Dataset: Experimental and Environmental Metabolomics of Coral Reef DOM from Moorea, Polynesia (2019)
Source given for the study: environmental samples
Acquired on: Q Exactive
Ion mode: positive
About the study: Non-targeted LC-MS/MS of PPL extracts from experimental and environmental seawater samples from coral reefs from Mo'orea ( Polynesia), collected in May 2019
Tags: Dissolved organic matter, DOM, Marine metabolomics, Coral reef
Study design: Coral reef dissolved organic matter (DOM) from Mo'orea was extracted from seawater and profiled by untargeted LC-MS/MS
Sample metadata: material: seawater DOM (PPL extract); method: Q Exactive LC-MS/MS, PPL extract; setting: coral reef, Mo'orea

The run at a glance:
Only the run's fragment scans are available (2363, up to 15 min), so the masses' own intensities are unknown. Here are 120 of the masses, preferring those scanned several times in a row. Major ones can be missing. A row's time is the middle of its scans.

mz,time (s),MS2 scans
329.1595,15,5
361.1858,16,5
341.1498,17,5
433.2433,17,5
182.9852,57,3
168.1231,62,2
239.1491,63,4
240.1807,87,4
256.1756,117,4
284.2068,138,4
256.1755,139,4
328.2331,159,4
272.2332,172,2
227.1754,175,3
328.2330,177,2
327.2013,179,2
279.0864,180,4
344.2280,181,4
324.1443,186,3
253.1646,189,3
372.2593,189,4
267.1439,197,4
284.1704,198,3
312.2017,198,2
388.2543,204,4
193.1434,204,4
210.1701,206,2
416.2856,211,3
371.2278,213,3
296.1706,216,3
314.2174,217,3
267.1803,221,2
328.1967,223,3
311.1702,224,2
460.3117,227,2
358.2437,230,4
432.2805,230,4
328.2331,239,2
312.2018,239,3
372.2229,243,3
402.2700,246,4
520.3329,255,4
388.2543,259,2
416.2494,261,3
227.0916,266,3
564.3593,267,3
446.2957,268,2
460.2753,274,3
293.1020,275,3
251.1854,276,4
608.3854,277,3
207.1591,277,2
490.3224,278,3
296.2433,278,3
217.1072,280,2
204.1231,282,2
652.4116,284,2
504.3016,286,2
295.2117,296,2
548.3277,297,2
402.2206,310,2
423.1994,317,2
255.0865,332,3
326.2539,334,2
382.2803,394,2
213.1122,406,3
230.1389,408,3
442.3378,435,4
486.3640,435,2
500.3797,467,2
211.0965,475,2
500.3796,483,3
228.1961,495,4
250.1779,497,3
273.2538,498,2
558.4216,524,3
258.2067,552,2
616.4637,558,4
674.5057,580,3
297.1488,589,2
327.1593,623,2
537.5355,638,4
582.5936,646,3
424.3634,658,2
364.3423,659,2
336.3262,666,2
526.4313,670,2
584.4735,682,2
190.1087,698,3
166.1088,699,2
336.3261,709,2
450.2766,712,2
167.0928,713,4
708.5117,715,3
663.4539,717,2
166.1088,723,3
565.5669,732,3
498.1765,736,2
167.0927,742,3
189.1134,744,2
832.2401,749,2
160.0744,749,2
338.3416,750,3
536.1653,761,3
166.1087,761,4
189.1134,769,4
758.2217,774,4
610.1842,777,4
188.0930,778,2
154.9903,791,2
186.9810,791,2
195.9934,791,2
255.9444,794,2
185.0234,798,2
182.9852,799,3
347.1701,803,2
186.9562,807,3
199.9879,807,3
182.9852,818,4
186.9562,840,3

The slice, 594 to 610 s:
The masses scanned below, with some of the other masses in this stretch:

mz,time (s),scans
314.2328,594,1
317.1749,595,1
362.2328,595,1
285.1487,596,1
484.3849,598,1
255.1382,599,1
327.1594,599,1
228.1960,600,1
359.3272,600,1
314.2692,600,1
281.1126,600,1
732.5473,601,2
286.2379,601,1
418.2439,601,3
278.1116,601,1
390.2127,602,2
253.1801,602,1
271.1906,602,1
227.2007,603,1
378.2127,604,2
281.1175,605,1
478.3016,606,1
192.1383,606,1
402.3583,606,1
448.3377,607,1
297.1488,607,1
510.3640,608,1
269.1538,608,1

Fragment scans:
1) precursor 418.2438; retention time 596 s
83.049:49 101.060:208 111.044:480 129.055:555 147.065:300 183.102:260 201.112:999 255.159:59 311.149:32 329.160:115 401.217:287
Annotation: [M+NH4]+ of C20H32O8. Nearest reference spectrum (AA-BD)2 cylic, O=C1CCCCC(=O)OCCCCOC(=O)CCCCC(=O)OCCCCO1; the fit is partial, so an isomer is as likely.
Peaks:
  83.049 = C5H7O+
  101.060 = C5H9O2+
  111.044 = C6H7O2+
  129.055 = C6H9O3+
  147.065 = C6H11O4+
  183.102 = C10H15O3+
  201.112 = C10H17O4+
  255.159 = C14H23O4+ (loss of C6H13NO4)
  401.217 = C20H33O8+ (loss of NH3)

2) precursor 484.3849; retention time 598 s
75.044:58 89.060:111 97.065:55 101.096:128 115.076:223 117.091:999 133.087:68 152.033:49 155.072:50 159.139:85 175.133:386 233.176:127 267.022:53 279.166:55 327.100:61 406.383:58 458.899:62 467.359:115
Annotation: Likely formula C24H50O8 ([M+NH4]+, ion C24H54NO8+). Class: Organooxygen compounds.
Chance of each structure for C24H50O8 [M+NH4]+:
  CCCOC(C)COC(C)COC(C)COC(C)COC(C)COC(C)COC(C)CO 20%
  CC(O)COC(C)COC(C)COC(C)COC(C)COC(C)COC(C)COC(C)C (in silico) 14%
  none of these 66%
Peaks:
  75.044 = C3H7O2+
  89.060 = C4H9O2+
  97.065 = C6H9O+
  101.096 = C6H13O+
  115.076 = C6H11O2+
  117.091 = C6H13O2+
  159.139 = C9H19O2+
  175.133 = C9H19O3+
  467.359 = C24H51O8+ (loss of NH3)

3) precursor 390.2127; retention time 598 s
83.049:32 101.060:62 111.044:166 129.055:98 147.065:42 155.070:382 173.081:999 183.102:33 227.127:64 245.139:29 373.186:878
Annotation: Likely formula C18H28O8 ([M+NH4]+, ion C18H32NO8+). Class: Carboxylic acids and derivatives.
Chance of each structure for C18H28O8 [M+NH4]+:
  O=C1CCCCC(=O)OCCOC(=O)CCCCC(=O)OCCCCO1 (in silico) 11%
  none of these 89%
Peaks:
  101.060 = C5H9O2+
  111.044 = C6H7O2+
  129.055 = C6H9O3+
  147.065 = C6H11O4+
  155.070 = C8H11O3+
  173.081 = C8H13O4+
  227.127 = C12H19O4+ (loss of C6H13NO4)
  373.186 = C18H29O8+ (loss of NH3)

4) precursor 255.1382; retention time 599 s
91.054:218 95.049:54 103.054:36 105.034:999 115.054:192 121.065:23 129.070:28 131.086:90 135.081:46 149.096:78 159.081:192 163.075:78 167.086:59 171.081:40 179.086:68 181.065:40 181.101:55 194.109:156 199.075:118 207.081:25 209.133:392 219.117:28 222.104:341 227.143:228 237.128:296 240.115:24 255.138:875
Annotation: Composition C17H19O2+; not identified further.
Peaks:
  91.054 = C7H7+ (loss of C10H12O2)
  95.049 = C6H7O+ (loss of C11H12O)
  105.034 = C7H5O+ (loss of C10H14O)
  115.054 = C9H7+ (loss of C8H12O2)
  131.086 = C10H11+ (loss of C7H8O2)
  135.081 = C9H11O+ (loss of C8H8O)
  149.096 = C10H13O+ (loss of C7H6O)
  159.081 = C11H11O+ (loss of C6H8O)
  163.075 = C10H11O2+ (loss of C7H8)
  167.086 = C13H11+ (loss of C4H8O2)
  179.086 = C14H11+ (loss of C3H8O2)
  181.065 = C13H9O+ (loss of C4H10O)
  181.101 = C14H13+ (loss of C3H6O2)
  194.109 = C15H14+•
  199.075 = C13H11O2+ (loss of C4H8)
  209.133 = C16H17+ (loss of CH2O2)
  222.104 = C16H14O+•
  227.143 = C16H19O+ (loss of CO)
  237.128 = C17H17O+ (loss of H2O)
  255.138 = C17H19O2+ precursor

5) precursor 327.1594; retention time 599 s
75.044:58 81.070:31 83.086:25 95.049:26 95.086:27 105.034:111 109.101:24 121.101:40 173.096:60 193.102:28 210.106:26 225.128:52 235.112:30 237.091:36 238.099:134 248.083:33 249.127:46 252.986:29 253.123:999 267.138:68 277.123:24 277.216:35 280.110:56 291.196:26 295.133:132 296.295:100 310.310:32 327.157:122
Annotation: Composition C20H23O4+; not identified further.
Peaks:
  75.044 = C3H7O2+
  105.034 = C7H5O+
  121.101 = C9H13+
  173.096 = C12H13O+ (loss of C8H10O3)
  225.128 = C16H17O+ (loss of C4H6O3)
  238.099 = C16H14O2+•
  249.127 = C18H17O+ (loss of C2H6O3)
  253.123 = C17H17O2+ (loss of C3H6O2)
  267.138 = C18H19O2+ (loss of C2H4O2)
  295.133 = C19H19O3+ (loss of CH4O)
  327.157 = C20H23O4+ precursor

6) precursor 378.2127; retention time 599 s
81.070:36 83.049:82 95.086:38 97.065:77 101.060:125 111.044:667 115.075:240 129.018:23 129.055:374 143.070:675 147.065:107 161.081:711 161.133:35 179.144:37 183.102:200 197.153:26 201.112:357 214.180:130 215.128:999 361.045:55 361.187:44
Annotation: Likely formula C17H28O8 ([M+NH4]+, ion C17H32NO8+). Class: Carboxylic acids and derivatives.
Chance of each structure for C17H28O8 [M+NH4]+:
  COC(=O)CCCCC(=O)OCCCCOC(=O)CCCCC(=O)O (in silico) 7%
  O=C(O)CCCCCC(=O)OCCCCOC(=O)CCCCC(=O)O (in silico) 4%
  none of these 89%
Peaks:
  83.049 = C5H7O+
  97.065 = C6H9O+
  101.060 = C5H9O2+
  111.044 = C6H7O2+
  115.075 = C6H11O2+
  129.055 = C6H9O3+
  143.070 = C7H11O3+
  147.065 = C6H11O4+
  161.081 = C7H13O4+
  183.102 = C10H15O3+ (loss of C7H17NO5)
  201.112 = C10H17O4+ (loss of C7H15NO4)
  214.180 = C12H24NO2+ (loss of C5H8O6)
  215.128 = C11H19O4+ (loss of C6H13NO4)
  361.187 = C17H29O8+ (loss of NH3)

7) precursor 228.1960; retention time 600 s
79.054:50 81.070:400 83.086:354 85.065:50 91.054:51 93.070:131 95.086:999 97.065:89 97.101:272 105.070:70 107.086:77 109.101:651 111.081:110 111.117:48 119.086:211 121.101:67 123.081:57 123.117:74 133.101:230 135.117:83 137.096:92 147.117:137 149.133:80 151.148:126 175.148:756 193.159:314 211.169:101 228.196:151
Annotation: Composition C13H26NO2+; not identified further. Class: Fatty Acyls.
Peaks:
  79.054 = C6H7+
  81.070 = C6H9+ (loss of C7H17NO2)
  83.086 = C6H11+ (loss of C7H15NO2)
  85.065 = C5H9O+ (loss of C8H17NO)
  91.054 = C7H7+
  93.070 = C7H9+
  95.086 = C7H11+ (loss of C6H15NO2)
  97.065 = C6H9O+ (loss of C7H17NO)
  97.101 = C7H13+ (loss of C6H13NO2)
  105.070 = C8H9+
  107.086 = C8H11+
  109.101 = C8H13+ (loss of C5H13NO2)
  111.081 = C7H11O+ (loss of C6H15NO)
  111.117 = C8H15+ (loss of C5H11NO2)
  119.086 = C9H11+
  121.101 = C9H13+
  123.081 = C8H11O+
  123.117 = C9H15+ (loss of C4H11NO2)
  133.101 = C10H13+
  135.117 = C10H15+
  147.117 = C11H15+
  149.133 = C11H17+
  151.148 = C11H19+ (loss of C2H7NO2)
  175.148 = C13H19+ (loss of 2 H2O + NH3)
  193.159 = C13H21O+ (loss of H2O + NH3)
  211.169 = C13H23O2+ (loss of NH3)
  228.196 = C13H26NO2+ precursor

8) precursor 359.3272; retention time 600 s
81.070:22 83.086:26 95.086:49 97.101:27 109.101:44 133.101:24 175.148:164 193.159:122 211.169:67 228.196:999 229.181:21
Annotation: Tentative composition C20H43N2O3+. The call may need more than this one scan.
Peaks:
  95.086 = C7H11+
  109.101 = C8H13+
  175.148 = C13H19+
  193.159 = C13H21O+
  228.196 = C13H26NO2+ (loss of C7H17NO)

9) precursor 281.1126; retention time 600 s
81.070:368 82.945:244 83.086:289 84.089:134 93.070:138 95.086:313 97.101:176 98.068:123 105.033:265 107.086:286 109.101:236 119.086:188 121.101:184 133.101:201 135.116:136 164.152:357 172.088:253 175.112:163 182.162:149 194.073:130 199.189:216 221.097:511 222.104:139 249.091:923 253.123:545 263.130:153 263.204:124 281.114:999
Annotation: Small ions: 121.101 C9H13+, 119.086 C9H11+, 109.101 C8H13+, 107.086 C8H11+, 105.033 C7H5O+, 97.101 C7H13+, 95.086 C7H11+, 93.070 C7H9+, 83.086 C6H11+, 81.070 C6H9+.

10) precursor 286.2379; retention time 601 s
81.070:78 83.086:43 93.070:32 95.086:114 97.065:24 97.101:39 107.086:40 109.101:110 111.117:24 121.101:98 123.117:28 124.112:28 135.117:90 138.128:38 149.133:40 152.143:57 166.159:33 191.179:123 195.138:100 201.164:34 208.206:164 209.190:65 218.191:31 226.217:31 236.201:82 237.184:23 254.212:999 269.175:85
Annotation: Likely formula C16H31NO3 ([M+H]+, ion C16H32NO3+).
Peaks:
  81.070 = C6H9+
  83.086 = C6H11+
  95.086 = C7H11+ (loss of C9H21NO3)
  109.101 = C8H13+ (loss of C8H19NO3)
  121.101 = C9H13+
  135.117 = C10H15+
  149.133 = C11H17+
  152.143 = C10H18N+ (loss of C6H14O3)
  191.179 = C14H23+
  208.206 = C14H26N+ (loss of C2H6O3)
  209.190 = C14H25O+ (loss of C2H7NO2)
  236.201 = C15H26NO+
  254.212 = C15H28NO2+ (loss of CH4O)

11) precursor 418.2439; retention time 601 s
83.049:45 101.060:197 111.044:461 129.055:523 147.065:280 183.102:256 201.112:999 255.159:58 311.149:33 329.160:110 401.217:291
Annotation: C20H32O8, [M+NH4]+: (AA-BD)2 cylic or an isomer (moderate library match). O=C1CCCCC(=O)OCCCCOC(=O)CCCCC(=O)OCCCCO1.
Peaks:
  83.049 = C5H7O+
  101.060 = C5H9O2+
  111.044 = C6H7O2+
  129.055 = C6H9O3+
  147.065 = C6H11O4+
  183.102 = C10H15O3+
  201.112 = C10H17O4+
  255.159 = C14H23O4+ (loss of C6H13NO4)
  401.217 = C20H33O8+ (loss of NH3)

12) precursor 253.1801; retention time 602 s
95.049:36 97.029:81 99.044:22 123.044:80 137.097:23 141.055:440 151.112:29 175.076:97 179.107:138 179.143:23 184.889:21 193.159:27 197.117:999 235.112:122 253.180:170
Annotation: Likely formula C15H24O3 ([M+H]+, ion C15H25O3+).
Chance of each structure for C15H24O3 [M+H]+:
  5,7-ditert-butyl-8-oxabicyclo[3.2.1]octane-3,6-dione, CC(C)(C)C1C(=O)C2(C(C)(C)C)CC(=O)CC1O2 9%
  CC(C)(C)CC(=O)C=CC=CC(=O)OC(C)(C)C (in silico) 4%
  none of these 87%
Peaks:
  97.029 = C5H5O2+ (loss of C10H20O)
  123.044 = C7H7O2+ (loss of C8H18O)
  141.055 = C7H9O3+ (loss of C8H16)
  179.107 = C11H15O2+ (loss of C4H10O)
  197.117 = C11H17O3+ (loss of C4H8)
  253.180 = C15H25O3+ precursor

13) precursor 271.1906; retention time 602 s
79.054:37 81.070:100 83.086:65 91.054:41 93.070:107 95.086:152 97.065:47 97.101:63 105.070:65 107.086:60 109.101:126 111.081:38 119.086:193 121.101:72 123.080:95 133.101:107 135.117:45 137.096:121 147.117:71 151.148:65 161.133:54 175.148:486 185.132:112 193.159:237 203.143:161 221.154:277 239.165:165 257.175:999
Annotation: Tentatively the lipid FA 14:2;O2 methyl ester (C15H26O4, [M+H]+).
Peaks:
  81.070 = C6H9+ (loss of C9H18O4)
  83.086 = C6H11+ (loss of C9H16O4)
  91.054 = C7H7+
  93.070 = C7H9+ (loss of C8H18O4)
  95.086 = C7H11+ (loss of C8H16O4)
  97.065 = C6H9O+ (loss of C9H18O3)
  97.101 = C7H13+ (loss of C8H14O4)
  105.070 = C8H9+
  107.086 = C8H11+ (loss of C7H16O4)
  109.101 = C8H13+ (loss of C7H14O4)
  119.086 = C9H11+
  121.101 = C9H13+ (loss of C6H14O4)
  123.080 = C8H11O+ (loss of C7H16O3)
  133.101 = C10H13+
  135.117 = C10H15+ (loss of C5H12O4)
  137.096 = C9H13O+ (loss of C6H14O3)
  147.117 = C11H15+
  151.148 = C11H19+ (loss of C4H8O4)
  161.133 = C12H17+
  175.148 = C13H19+
  185.132 = C14H17+
  193.159 = C13H21O+ (loss of C2H6O3)
  203.143 = C14H19O+
  221.154 = C14H21O2+
  239.165 = C14H23O3+ (loss of CH4O)
  257.175 = C14H25O4+ (loss of CH2)

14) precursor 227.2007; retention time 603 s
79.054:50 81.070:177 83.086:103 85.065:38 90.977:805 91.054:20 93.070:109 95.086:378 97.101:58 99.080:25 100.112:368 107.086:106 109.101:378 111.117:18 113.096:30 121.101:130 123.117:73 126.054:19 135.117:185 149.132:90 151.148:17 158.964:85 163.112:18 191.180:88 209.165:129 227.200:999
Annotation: Likely formula C14H26O2 ([M+H]+, ion C14H27O2+).

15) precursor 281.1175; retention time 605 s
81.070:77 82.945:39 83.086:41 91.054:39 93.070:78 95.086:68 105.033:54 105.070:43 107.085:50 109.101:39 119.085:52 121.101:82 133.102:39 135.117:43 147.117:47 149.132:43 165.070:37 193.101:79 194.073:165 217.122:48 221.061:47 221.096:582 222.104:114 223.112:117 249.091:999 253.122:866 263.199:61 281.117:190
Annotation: Composition C18H17O3+; not identified further.
Peaks:
  81.070 = C6H9+
  83.086 = C6H11+ (loss of C12H6O3)
  93.070 = C7H9+ (loss of C11H8O3)
  95.086 = C7H11+ (loss of C11H6O3)
  105.033 = C7H5O+ (loss of C11H12O2)
  105.070 = C8H9+ (loss of C10H8O3)
  107.085 = C8H11+ (loss of C10H6O3)
  119.085 = C9H11+ (loss of C9H6O3)
  193.101 = C15H13+ (loss of C3H4O3)
  194.073 = C14H10O+•
  221.096 = C16H13O+ (loss of C2H4O2)
  222.104 = C16H14O+•
  223.112 = C16H15O+ (loss of C2H2O2)
  249.091 = C17H13O2+ (loss of CH4O)
  253.122 = C17H17O2+ (loss of CO)
  281.117 = C18H17O3+ precursor

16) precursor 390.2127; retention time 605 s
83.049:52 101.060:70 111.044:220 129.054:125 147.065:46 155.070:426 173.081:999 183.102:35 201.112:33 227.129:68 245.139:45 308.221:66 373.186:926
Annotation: Likely formula C18H28O8 ([M+NH4]+, ion C18H32NO8+). Class: Carboxylic acids and derivatives.
Chance of each structure for C18H28O8 [M+NH4]+:
  O=C1CCCCC(=O)OCCOC(=O)CCCCC(=O)OCCCCO1 (in silico) 11%
  none of these 89%
Peaks:
  83.049 = C5H7O+
  101.060 = C5H9O2+
  111.044 = C6H7O2+
  129.054 = C6H9O3+
  147.065 = C6H11O4+
  155.070 = C8H11O3+
  173.081 = C8H13O4+
  227.129 = C12H19O4+ (loss of C6H13NO4)
  245.139 = C12H21O5+ (loss of C6H11NO3)
  373.186 = C18H29O8+ (loss of NH3)

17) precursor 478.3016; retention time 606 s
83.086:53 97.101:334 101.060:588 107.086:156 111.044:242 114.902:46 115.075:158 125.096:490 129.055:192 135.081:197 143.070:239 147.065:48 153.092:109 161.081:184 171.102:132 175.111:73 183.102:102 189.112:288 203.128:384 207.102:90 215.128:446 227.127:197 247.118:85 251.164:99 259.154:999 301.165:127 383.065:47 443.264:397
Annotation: Tentative composition C23H44NO9+.
Peaks:
  83.086 = C6H11+
  97.101 = C7H13+
  101.060 = C5H9O2+
  107.086 = C8H11+
  111.044 = C6H7O2+
  115.075 = C6H11O2+
  125.096 = C8H13O+
  129.055 = C6H9O3+
  135.081 = C9H11O+
  143.070 = C7H11O3+
  147.065 = C6H11O4+
  153.092 = C9H13O2+
  161.081 = C7H13O4+
  171.102 = C9H15O3+
  175.111 = C12H15O+
  183.102 = C10H15O3+
  189.112 = C9H17O4+
  203.128 = C10H19O4+
  207.102 = C12H15O3+
  215.128 = C11H19O4+
  227.127 = C12H19O4+
  247.118 = C11H19O6+
  251.164 = C15H23O3+
  259.154 = C13H23O5+
  301.165 = C15H25O6+ (loss of C8H19NO3)
  443.264 = C23H39O8+ (loss of H2O + NH3)

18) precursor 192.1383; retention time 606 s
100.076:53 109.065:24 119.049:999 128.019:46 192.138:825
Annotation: Composition C12H18NO+; not identified further. Class: Benzene and substituted derivatives.
Peaks:
  100.076 = C5H10NO+ (loss of C7H8)
  119.049 = C8H7O+ (loss of C4H11N)
  192.138 = C12H18NO+ precursor

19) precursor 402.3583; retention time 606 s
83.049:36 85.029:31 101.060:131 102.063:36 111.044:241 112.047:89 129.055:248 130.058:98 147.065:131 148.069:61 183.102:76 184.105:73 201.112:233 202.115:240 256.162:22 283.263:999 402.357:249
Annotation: Ranked ion formulas (unconfirmed): C23H48NO4+, score 0.61. If C23H48NO4+: fragment formulas: 283.263 C18H35O2+, 201.112 C10H17O4+, 183.102 C10H15O3+, 147.065 C6H11O4+, 129.055 C6H9O3+, 111.044 C6H7O2+, 101.060 C5H9O2+.

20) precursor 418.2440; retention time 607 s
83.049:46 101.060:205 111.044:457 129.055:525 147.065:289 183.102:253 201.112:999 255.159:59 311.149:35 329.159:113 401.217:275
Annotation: Tentative: (AA-BD)2 cylic (C20H32O8, [M+NH4]+), C1CCOC(=O)CCCCC(=O)OCCCCOC(=O)CCCCC(=O)OC1, or a close isomer.
Peaks:
  83.049 = C5H7O+
  101.060 = C5H9O2+
  111.044 = C6H7O2+
  129.055 = C6H9O3+
  147.065 = C6H11O4+
  183.102 = C10H15O3+
  201.112 = C10H17O4+
  255.159 = C14H23O4+ (loss of C6H13NO4)
  401.217 = C20H33O8+ (loss of NH3)

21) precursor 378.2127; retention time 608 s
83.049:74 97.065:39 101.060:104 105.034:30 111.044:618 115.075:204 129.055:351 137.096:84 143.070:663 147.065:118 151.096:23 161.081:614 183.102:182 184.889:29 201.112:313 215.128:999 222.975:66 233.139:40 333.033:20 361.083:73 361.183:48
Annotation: Likely formula C17H28O8 ([M+NH4]+, ion C17H32NO8+). Class: Carboxylic acids and derivatives.
Chance of each structure for C17H28O8 [M+NH4]+:
  COC(=O)CCCCC(=O)OCCCCOC(=O)CCCCC(=O)O (in silico) 7%
  O=C(O)CCCCCC(=O)OCCCCOC(=O)CCCCC(=O)O (in silico) 4%
  none of these 89%
Peaks:
  83.049 = C5H7O+
  101.060 = C5H9O2+
  111.044 = C6H7O2+
  115.075 = C6H11O2+
  129.055 = C6H9O3+
  137.096 = C9H13O+
  143.070 = C7H11O3+
  147.065 = C6H11O4+
  161.081 = C7H13O4+
  183.102 = C10H15O3+ (loss of C7H17NO5)
  201.112 = C10H17O4+ (loss of C7H15NO4)
  215.128 = C11H19O4+ (loss of C6H13NO4)

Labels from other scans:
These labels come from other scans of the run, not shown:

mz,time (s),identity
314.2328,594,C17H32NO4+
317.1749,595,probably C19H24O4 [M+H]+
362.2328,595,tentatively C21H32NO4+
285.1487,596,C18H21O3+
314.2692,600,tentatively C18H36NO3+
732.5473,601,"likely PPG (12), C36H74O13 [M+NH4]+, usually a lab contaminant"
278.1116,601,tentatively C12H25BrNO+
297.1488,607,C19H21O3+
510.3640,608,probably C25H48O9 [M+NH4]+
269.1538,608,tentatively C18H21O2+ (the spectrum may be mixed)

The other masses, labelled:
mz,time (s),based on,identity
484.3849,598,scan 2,probably C24H50O8 [M+NH4]+
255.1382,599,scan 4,C17H19O2+
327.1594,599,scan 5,C20H23O4+
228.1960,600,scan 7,C13H26NO2+
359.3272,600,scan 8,tentatively C20H43N2O3+
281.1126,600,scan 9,unknown
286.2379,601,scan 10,probably C16H31NO3 [M+H]+
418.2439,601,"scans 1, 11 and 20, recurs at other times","tentatively (AA-BD)2 cylic or an isomer, C20H32O8 [M+NH4]+, usually a lab contaminant (perhaps background, or a peak's tail)"
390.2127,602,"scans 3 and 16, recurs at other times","probably C18H28O8 [M+NH4]+ (perhaps background, or a peak's tail)"
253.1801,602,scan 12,probably C15H24O3 [M+H]+
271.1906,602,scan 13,"tentatively FA 14:2;O2 methyl ester, C15H26O4 [M+H]+"
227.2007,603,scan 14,probably C14H26O2 [M+H]+
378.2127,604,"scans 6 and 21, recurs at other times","probably C17H28O8 [M+NH4]+ (perhaps background, or a peak's tail)"
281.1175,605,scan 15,C18H17O3+
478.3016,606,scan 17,tentatively C23H44NO9+
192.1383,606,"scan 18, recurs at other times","C12H18NO+ (perhaps background, or a peak's tail)"
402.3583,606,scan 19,unknown
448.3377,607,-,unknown